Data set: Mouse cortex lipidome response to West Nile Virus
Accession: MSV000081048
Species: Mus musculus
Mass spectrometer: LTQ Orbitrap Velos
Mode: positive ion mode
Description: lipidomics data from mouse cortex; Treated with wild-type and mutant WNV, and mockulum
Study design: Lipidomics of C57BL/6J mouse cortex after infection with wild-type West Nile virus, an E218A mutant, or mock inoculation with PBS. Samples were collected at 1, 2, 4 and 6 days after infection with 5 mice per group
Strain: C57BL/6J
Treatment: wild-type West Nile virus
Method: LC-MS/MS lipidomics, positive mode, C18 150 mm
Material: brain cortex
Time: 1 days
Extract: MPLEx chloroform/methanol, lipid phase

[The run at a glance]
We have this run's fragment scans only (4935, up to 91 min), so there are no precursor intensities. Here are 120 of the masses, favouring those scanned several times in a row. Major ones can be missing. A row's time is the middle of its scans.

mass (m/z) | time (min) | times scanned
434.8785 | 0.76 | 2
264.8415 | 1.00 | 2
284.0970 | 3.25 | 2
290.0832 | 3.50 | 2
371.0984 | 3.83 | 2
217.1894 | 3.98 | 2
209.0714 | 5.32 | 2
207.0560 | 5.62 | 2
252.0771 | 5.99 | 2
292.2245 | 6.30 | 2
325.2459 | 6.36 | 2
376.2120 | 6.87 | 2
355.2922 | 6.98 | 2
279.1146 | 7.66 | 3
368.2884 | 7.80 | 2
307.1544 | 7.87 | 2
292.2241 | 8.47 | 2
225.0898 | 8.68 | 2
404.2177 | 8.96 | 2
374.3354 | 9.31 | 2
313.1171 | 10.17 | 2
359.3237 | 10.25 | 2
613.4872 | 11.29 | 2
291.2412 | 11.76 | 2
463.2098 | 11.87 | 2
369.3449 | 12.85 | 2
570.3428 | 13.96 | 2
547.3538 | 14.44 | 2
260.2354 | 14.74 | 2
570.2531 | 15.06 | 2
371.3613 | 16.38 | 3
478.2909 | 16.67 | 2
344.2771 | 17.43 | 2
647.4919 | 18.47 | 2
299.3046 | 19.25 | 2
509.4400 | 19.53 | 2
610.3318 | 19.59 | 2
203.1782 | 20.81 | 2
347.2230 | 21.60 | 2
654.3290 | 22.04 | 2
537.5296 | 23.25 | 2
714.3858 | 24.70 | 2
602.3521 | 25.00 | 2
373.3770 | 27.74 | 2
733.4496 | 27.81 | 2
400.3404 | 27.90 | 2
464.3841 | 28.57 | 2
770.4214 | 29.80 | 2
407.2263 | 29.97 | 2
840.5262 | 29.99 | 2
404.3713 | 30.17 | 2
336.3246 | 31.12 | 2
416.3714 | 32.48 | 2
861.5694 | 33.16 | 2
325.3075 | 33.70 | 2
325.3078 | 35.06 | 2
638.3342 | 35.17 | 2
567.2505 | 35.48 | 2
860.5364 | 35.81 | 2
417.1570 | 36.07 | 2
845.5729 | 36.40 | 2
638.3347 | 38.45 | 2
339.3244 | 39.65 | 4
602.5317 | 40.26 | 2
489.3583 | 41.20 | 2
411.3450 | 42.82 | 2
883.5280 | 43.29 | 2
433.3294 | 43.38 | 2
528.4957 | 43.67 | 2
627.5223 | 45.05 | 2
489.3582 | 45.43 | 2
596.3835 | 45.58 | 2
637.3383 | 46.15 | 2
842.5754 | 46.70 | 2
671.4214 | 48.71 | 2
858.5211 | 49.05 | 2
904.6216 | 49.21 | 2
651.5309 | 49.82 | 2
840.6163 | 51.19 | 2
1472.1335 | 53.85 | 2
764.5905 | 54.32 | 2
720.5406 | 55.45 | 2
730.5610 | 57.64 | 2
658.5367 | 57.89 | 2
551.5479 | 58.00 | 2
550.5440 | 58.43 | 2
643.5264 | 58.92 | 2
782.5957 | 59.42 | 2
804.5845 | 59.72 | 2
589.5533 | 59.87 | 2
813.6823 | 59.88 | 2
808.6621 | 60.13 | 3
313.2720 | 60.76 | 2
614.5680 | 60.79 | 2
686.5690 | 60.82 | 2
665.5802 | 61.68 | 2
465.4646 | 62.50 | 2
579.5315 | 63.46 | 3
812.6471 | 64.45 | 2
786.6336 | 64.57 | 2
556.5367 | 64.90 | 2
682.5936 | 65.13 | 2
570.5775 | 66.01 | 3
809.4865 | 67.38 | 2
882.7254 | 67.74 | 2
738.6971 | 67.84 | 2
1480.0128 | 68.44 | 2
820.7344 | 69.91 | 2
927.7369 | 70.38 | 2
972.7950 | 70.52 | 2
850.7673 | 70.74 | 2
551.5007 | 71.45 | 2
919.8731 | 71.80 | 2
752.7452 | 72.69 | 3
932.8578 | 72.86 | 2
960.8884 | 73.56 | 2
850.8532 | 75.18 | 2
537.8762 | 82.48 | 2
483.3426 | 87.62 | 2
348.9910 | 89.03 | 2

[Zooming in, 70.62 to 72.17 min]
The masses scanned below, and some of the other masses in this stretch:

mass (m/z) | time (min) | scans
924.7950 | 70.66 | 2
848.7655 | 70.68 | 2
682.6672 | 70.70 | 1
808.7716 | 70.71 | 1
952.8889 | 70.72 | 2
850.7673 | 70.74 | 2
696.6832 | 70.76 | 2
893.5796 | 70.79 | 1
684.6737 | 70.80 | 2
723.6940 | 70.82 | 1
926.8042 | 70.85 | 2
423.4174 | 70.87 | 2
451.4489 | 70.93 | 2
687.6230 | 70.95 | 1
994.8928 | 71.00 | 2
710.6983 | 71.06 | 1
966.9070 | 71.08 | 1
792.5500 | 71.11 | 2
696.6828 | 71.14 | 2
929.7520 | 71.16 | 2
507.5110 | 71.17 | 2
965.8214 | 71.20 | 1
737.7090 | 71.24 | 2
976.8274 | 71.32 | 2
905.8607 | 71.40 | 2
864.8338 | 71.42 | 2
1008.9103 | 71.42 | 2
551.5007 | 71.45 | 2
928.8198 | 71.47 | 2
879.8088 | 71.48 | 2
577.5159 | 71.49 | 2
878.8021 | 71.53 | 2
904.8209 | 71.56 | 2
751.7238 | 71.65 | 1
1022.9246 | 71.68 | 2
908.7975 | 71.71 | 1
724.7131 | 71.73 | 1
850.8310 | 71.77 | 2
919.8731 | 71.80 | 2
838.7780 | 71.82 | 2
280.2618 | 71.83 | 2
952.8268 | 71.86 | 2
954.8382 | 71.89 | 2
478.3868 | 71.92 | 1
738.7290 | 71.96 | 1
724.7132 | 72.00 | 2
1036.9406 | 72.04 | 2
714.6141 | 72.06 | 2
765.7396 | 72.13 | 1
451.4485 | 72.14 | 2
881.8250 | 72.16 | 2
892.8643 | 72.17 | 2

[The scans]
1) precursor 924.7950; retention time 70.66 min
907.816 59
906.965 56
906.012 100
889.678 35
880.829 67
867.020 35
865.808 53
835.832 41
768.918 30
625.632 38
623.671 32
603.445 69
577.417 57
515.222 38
Ion formula probably C59H106NO6+.

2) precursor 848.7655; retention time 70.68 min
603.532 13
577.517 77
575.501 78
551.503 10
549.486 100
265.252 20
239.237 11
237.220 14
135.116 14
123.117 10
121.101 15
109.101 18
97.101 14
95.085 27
[M+NH4]+ of TG 50:2, C53H98O6 (rule-based lipid annotation).
Peak assignments:
- 603.532 C39H71O4+
- 577.517 C37H69O4+
- 575.501 C37H67O4+
- 551.503 C35H67O4+
- 549.486 C35H65O4+
- 265.252 C18H33O+
- 239.237 C16H31O+
- 237.220 C16H29O+
- 135.116 C10H15+
- 123.117 C9H15+
- 121.101 C9H13+
- 109.101 C8H13+
- 97.101 C7H13+
- 95.085 C7H11+

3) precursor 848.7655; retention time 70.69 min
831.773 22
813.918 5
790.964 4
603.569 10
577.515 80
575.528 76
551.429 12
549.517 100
Composition C53H102NO6+; not identified further. Likely class: Glycerolipids.
Peak assignments:
- 603.569 C40H75O3+
- 577.515 C37H69O4+
- 575.528 C37H69NO3+•
- 551.429 C33H59O6+

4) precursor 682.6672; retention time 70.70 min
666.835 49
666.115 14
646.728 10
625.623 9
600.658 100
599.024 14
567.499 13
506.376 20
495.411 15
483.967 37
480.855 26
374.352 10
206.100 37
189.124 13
Ion formula probably C43H88NO4+.

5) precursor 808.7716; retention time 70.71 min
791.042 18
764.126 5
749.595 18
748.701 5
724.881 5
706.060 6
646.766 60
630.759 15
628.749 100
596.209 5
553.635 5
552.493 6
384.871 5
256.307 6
Ion formula probably C51H102NO5+. This scan alone may not settle the call.

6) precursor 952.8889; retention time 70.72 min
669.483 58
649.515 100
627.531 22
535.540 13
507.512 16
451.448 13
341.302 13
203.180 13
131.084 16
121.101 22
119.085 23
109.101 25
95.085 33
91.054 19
Fragments with one fitting formula: 131.084 C10H11+, 121.101 C9H13+, 119.085 C9H11+, 109.101 C8H13+, 95.085 C7H11+, 91.054 C7H7+. Commonly read as 91.054 (benzyl or tropylium), though other structures fit.

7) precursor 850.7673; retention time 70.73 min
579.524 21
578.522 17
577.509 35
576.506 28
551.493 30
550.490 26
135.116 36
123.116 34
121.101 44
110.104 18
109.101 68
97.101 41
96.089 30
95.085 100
Ion formula probably C53H102NO6+.

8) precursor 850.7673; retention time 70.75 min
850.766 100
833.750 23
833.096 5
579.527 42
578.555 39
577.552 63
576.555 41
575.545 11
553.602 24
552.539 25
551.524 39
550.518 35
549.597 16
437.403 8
Ion formula probably C53H102NO6+. The selected precursor is its M+2 isotope peak.

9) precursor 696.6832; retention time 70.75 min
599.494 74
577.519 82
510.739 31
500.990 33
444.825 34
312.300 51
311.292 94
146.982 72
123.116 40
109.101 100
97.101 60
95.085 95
Ion C44H90NO4+, likely [M+NH4]+ of C44H86O4; structure open.

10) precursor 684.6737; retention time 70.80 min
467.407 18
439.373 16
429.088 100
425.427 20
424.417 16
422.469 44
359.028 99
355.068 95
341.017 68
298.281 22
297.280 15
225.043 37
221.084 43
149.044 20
Reads as siloxane background ion.

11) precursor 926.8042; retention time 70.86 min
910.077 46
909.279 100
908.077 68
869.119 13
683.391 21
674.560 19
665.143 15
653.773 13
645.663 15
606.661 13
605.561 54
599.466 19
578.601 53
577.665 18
Ion formula probably C59H106NO6+. The selected precursor is its M+2 isotope peak.

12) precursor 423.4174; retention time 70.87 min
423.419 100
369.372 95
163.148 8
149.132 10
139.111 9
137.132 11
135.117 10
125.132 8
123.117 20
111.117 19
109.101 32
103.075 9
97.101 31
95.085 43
Ranked ion formulas (unconfirmed): C28H55O2+ 0.90. If C28H55O2+: fragments: 369.372 C24H49O2+, 163.148 C12H19+, 149.132 C11H17+, 139.111 C9H15O+, 137.132 C10H17+, 135.117 C10H15+, 125.132 C9H17+, 123.117 C9H15+, 111.117 C8H15+, 109.101 C8H13+, 103.075 C5H11O2+, 97.101 C7H13+, 95.085 C7H11+.

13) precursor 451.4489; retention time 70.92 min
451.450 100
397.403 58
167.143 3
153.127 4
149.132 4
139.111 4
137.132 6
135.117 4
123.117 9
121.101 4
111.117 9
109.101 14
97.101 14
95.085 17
Formula only (level 4): ion C30H59O2+; adduct uncertain.
Peak assignments:
- 451.450 precursor
- 397.403 C26H53O2+
- 167.143 C11H19O+
- 153.127 C10H17O+
- 149.132 C11H17+
- 139.111 C9H15O+
- 137.132 C10H17+
- 135.117 C10H15+
- 123.117 C9H15+
- 121.101 C9H13+
- 111.117 C8H15+
- 109.101 C8H13+
- 97.101 C7H13+
- 95.085 C7H11+

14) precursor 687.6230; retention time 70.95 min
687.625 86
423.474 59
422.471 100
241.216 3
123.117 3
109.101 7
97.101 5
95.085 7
Ion formula probably C43H84NaO4+. This ion alone may not settle the call.

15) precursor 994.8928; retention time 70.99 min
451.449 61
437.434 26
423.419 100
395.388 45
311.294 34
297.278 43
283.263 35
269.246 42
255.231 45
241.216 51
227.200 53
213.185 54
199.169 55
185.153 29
No annotation.

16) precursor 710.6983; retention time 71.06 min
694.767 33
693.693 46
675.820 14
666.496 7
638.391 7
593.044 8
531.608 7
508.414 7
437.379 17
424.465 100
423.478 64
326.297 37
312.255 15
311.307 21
Ion formula probably C45H92NO4+. This scan alone may not settle the call.

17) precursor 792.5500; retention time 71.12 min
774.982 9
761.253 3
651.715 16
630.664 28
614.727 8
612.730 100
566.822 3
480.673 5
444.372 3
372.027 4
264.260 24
Ion formula probably C45H79NO8P+. Some main peaks are unassigned, so the spectrum may be mixed.

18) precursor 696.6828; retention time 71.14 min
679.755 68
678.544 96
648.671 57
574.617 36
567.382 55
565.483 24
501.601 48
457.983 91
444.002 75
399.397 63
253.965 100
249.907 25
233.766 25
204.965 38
Reads as inorganic or metal-containing ion.

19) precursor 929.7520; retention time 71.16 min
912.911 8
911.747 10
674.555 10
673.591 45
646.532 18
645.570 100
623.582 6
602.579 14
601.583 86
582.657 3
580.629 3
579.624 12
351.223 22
Composition C59H102NaO6+; not identified further. This scan alone may not settle the call.

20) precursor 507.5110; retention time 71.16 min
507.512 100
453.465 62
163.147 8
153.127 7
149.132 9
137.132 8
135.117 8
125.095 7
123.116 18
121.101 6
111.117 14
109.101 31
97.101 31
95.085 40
Ion formula probably C34H67O2+.
Peak assignments:
- 507.512 precursor
- 453.465 C30H61O2+
- 163.147 C12H19+
- 153.127 C10H17O+
- 149.132 C11H17+
- 137.132 C10H17+
- 135.117 C10H15+
- 125.095 C8H13O+
- 123.116 C9H15+
- 121.101 C9H13+
- 111.117 C8H15+
- 109.101 C8H13+
- 97.101 C7H13+
- 95.085 C7H11+

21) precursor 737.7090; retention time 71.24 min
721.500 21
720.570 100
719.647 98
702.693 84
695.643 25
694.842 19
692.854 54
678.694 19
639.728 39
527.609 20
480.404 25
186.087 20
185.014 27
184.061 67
Ion formula probably C46H93N2O4+. This ion alone may not settle the call.

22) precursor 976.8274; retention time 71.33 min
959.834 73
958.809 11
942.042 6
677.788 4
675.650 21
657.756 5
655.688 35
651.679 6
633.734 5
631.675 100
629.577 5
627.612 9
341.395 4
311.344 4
Ion formula probably C63H110NO6+.
Peak assignments:
- 651.679 C47H87+
- 631.675 C44H87O+

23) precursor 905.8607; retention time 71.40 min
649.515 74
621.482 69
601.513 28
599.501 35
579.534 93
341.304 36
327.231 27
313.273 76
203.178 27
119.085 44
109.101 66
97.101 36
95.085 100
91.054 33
Ion formula probably C57H113N2O5+. This ion alone may not settle the call.
Peak assignments:
- 579.534 C37H71O4+
- 341.304 C21H41O3+
- 327.231 C22H31O2+
- 313.273 C19H37O3+
- 203.178 C15H23+
- 119.085 C9H11+
- 109.101 C8H13+
- 97.101 C7H13+
- 95.085 C7H11+
- 91.054 C7H7+

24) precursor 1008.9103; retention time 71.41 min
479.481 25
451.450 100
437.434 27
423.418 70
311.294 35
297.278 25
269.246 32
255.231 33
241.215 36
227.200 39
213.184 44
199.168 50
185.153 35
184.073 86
Unknown.

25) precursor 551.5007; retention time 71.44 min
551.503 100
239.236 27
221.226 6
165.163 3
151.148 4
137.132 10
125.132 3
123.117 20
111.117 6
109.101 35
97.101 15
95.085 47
Composition C35H67O4+; not identified further.
Peak assignments:
- 551.503 precursor
- 239.236 C16H31O+
- 221.226 C16H29+
- 165.163 C12H21+
- 151.148 C11H19+
- 137.132 C10H17+
- 125.132 C9H17+
- 123.117 C9H15+
- 111.117 C8H15+
- 109.101 C8H13+
- 97.101 C7H13+
- 95.085 C7H11+

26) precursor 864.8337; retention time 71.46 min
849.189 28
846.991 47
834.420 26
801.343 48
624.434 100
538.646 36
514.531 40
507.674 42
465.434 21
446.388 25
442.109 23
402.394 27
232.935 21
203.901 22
Ion formula probably C55H110NO5+. This scan alone may not settle the call.

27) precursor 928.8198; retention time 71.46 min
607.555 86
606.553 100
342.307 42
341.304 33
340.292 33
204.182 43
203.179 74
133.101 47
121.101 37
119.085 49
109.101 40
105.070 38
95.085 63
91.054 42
Ion formula probably C59H108NO6+. The selected precursor is its M+2 isotope peak.

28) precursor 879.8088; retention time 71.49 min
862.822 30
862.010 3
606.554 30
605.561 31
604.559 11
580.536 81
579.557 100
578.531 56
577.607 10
Ion formula probably C54H107N2O6+. This scan alone may not settle the call.

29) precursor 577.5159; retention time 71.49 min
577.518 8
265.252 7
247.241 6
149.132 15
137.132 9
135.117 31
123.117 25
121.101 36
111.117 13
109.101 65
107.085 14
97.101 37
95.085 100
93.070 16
Composition C37H69O4+; not identified further.
Peak assignments:
- 577.518 precursor
- 265.252 C18H33O+
- 247.241 C18H31+
- 149.132 C11H17+
- 137.132 C10H17+
- 135.117 C10H15+
- 123.117 C9H15+
- 121.101 C9H13+
- 111.117 C8H15+
- 109.101 C8H13+
- 107.085 C8H11+
- 97.101 C7H13+
- 95.085 C7H11+
- 93.070 C7H9+

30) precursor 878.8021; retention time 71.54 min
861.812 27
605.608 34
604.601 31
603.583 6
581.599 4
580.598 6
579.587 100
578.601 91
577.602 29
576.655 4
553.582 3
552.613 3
Ion formula probably C55H106NO6+. The selected precursor is its M+2 isotope peak.

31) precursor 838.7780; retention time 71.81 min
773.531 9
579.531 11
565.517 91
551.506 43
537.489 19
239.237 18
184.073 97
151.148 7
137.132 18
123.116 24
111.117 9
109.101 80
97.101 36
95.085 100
Level 3: TG 49:0 | C52H100O6 | [M+NH4]+.
Peak assignments:
- 579.531 C37H71O4+
- 565.517 C36H69O4+
- 537.489 C34H65O4+
- 239.237 C16H31O+
- 151.148 C11H19+
- 137.132 C10H17+
- 123.116 C9H15+
- 111.117 C8H15+
- 109.101 C8H13+
- 97.101 C7H13+
- 95.085 C7H11+

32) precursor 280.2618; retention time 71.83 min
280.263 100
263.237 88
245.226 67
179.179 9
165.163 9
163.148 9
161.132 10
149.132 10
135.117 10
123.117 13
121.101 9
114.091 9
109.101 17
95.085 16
Probably FA 18:2 amide, C18H33NO, as [M+H]+.
Peak assignments:
- 280.263 precursor
- 263.237 C18H31O+
- 245.226 C18H29+
- 179.179 C13H23+
- 165.163 C12H21+
- 163.148 C12H19+
- 149.132 C11H17+
- 135.117 C10H15+
- 123.117 C9H15+
- 121.101 C9H13+
- 114.091 C6H12NO+
- 109.101 C8H13+
- 95.085 C7H11+

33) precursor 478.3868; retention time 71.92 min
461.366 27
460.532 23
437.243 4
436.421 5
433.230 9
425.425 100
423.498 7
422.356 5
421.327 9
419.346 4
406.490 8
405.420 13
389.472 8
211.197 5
Ion formula probably C29H52NO4+. Some main peaks are unassigned, so the spectrum may be mixed.

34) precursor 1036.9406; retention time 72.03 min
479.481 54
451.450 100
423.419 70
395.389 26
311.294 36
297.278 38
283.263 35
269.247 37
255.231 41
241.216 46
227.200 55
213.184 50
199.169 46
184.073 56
Not annotated.

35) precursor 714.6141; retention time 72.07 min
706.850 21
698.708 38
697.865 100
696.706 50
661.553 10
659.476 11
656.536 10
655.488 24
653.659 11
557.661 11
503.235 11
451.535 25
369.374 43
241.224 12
Ion formula probably C49H80NO2+. This scan alone may not settle the call.

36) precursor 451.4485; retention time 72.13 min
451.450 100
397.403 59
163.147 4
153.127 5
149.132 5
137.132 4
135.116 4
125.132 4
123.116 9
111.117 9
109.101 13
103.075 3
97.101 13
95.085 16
Ranked ion formulas (unconfirmed): C30H59O2+ 0.89. If C30H59O2+: peaks explained: 397.403 C26H53O2+, 163.147 C12H19+, 153.127 C10H17O+, 149.132 C11H17+, 137.132 C10H17+, 135.116 C10H15+, 125.132 C9H17+, 123.116 C9H15+, 111.117 C8H15+, 109.101 C8H13+, 103.075 C5H11O2+, 97.101 C7H13+, 95.085 C7H11+.

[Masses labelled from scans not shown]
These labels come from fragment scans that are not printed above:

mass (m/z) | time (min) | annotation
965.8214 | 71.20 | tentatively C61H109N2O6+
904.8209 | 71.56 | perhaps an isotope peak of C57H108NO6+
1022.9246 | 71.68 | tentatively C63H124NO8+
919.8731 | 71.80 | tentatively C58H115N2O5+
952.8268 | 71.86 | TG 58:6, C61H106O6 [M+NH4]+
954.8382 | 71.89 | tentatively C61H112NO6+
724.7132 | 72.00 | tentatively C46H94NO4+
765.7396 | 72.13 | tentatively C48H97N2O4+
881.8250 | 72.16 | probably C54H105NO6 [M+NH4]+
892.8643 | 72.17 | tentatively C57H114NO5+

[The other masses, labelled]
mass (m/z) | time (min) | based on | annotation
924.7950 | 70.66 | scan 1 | tentatively C59H106NO6+
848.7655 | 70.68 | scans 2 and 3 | TG 50:2, C53H98O6 [M+NH4]+
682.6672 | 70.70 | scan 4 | tentatively C43H88NO4+
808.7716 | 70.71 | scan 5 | tentatively C51H102NO5+
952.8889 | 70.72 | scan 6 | not assigned
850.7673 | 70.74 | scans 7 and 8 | perhaps an isotope peak of C53H102NO6+
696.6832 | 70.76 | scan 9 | probably C44H86O4 [M+NH4]+
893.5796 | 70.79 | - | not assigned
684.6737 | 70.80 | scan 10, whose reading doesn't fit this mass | not assigned
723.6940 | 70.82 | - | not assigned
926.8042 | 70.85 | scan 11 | perhaps an isotope peak of C59H106NO6+
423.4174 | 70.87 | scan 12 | not assigned
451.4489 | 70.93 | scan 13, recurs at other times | C30H59O2+ (perhaps background, or a peak's tail)
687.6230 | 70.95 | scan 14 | tentatively C43H84NaO4+
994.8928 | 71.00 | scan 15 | not assigned
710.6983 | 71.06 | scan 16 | tentatively C45H92NO4+
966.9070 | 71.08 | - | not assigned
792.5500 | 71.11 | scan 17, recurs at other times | tentatively C45H79NO8P+ (the spectrum may be mixed) (perhaps background, or a peak's tail)
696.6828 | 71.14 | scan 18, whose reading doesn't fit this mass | not assigned
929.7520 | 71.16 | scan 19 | probably C59H102NaO6+
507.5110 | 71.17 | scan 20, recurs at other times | tentatively C34H67O2+ (perhaps background, or a peak's tail)
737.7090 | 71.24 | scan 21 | tentatively C46H93N2O4+
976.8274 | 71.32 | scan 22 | tentatively C63H110NO6+
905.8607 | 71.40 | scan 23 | tentatively C57H113N2O5+
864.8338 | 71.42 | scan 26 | tentatively C55H110NO5+
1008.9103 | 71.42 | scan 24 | not assigned
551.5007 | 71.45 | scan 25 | C35H67O4+
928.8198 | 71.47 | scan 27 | perhaps an isotope peak of C59H108NO6+
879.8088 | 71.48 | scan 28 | tentatively C54H107N2O6+
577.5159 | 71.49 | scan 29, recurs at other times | C37H69O4+ (perhaps background, or a peak's tail)
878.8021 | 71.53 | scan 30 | perhaps an isotope peak of C55H106NO6+
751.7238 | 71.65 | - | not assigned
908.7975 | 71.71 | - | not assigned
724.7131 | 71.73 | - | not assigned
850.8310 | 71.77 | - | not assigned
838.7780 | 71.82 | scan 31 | TG 49:0, C52H100O6 [M+NH4]+
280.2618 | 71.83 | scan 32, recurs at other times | likely FA 18:2 amide, C18H33NO [M+H]+ (perhaps background, or a peak's tail)
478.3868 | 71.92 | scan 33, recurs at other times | tentatively C29H52NO4+ (the spectrum may be mixed) (perhaps background, or a peak's tail)
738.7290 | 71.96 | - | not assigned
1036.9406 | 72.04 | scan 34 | not assigned
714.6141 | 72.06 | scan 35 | tentatively C49H80NO2+
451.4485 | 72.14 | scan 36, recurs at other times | not assigned (perhaps background, or a peak's tail)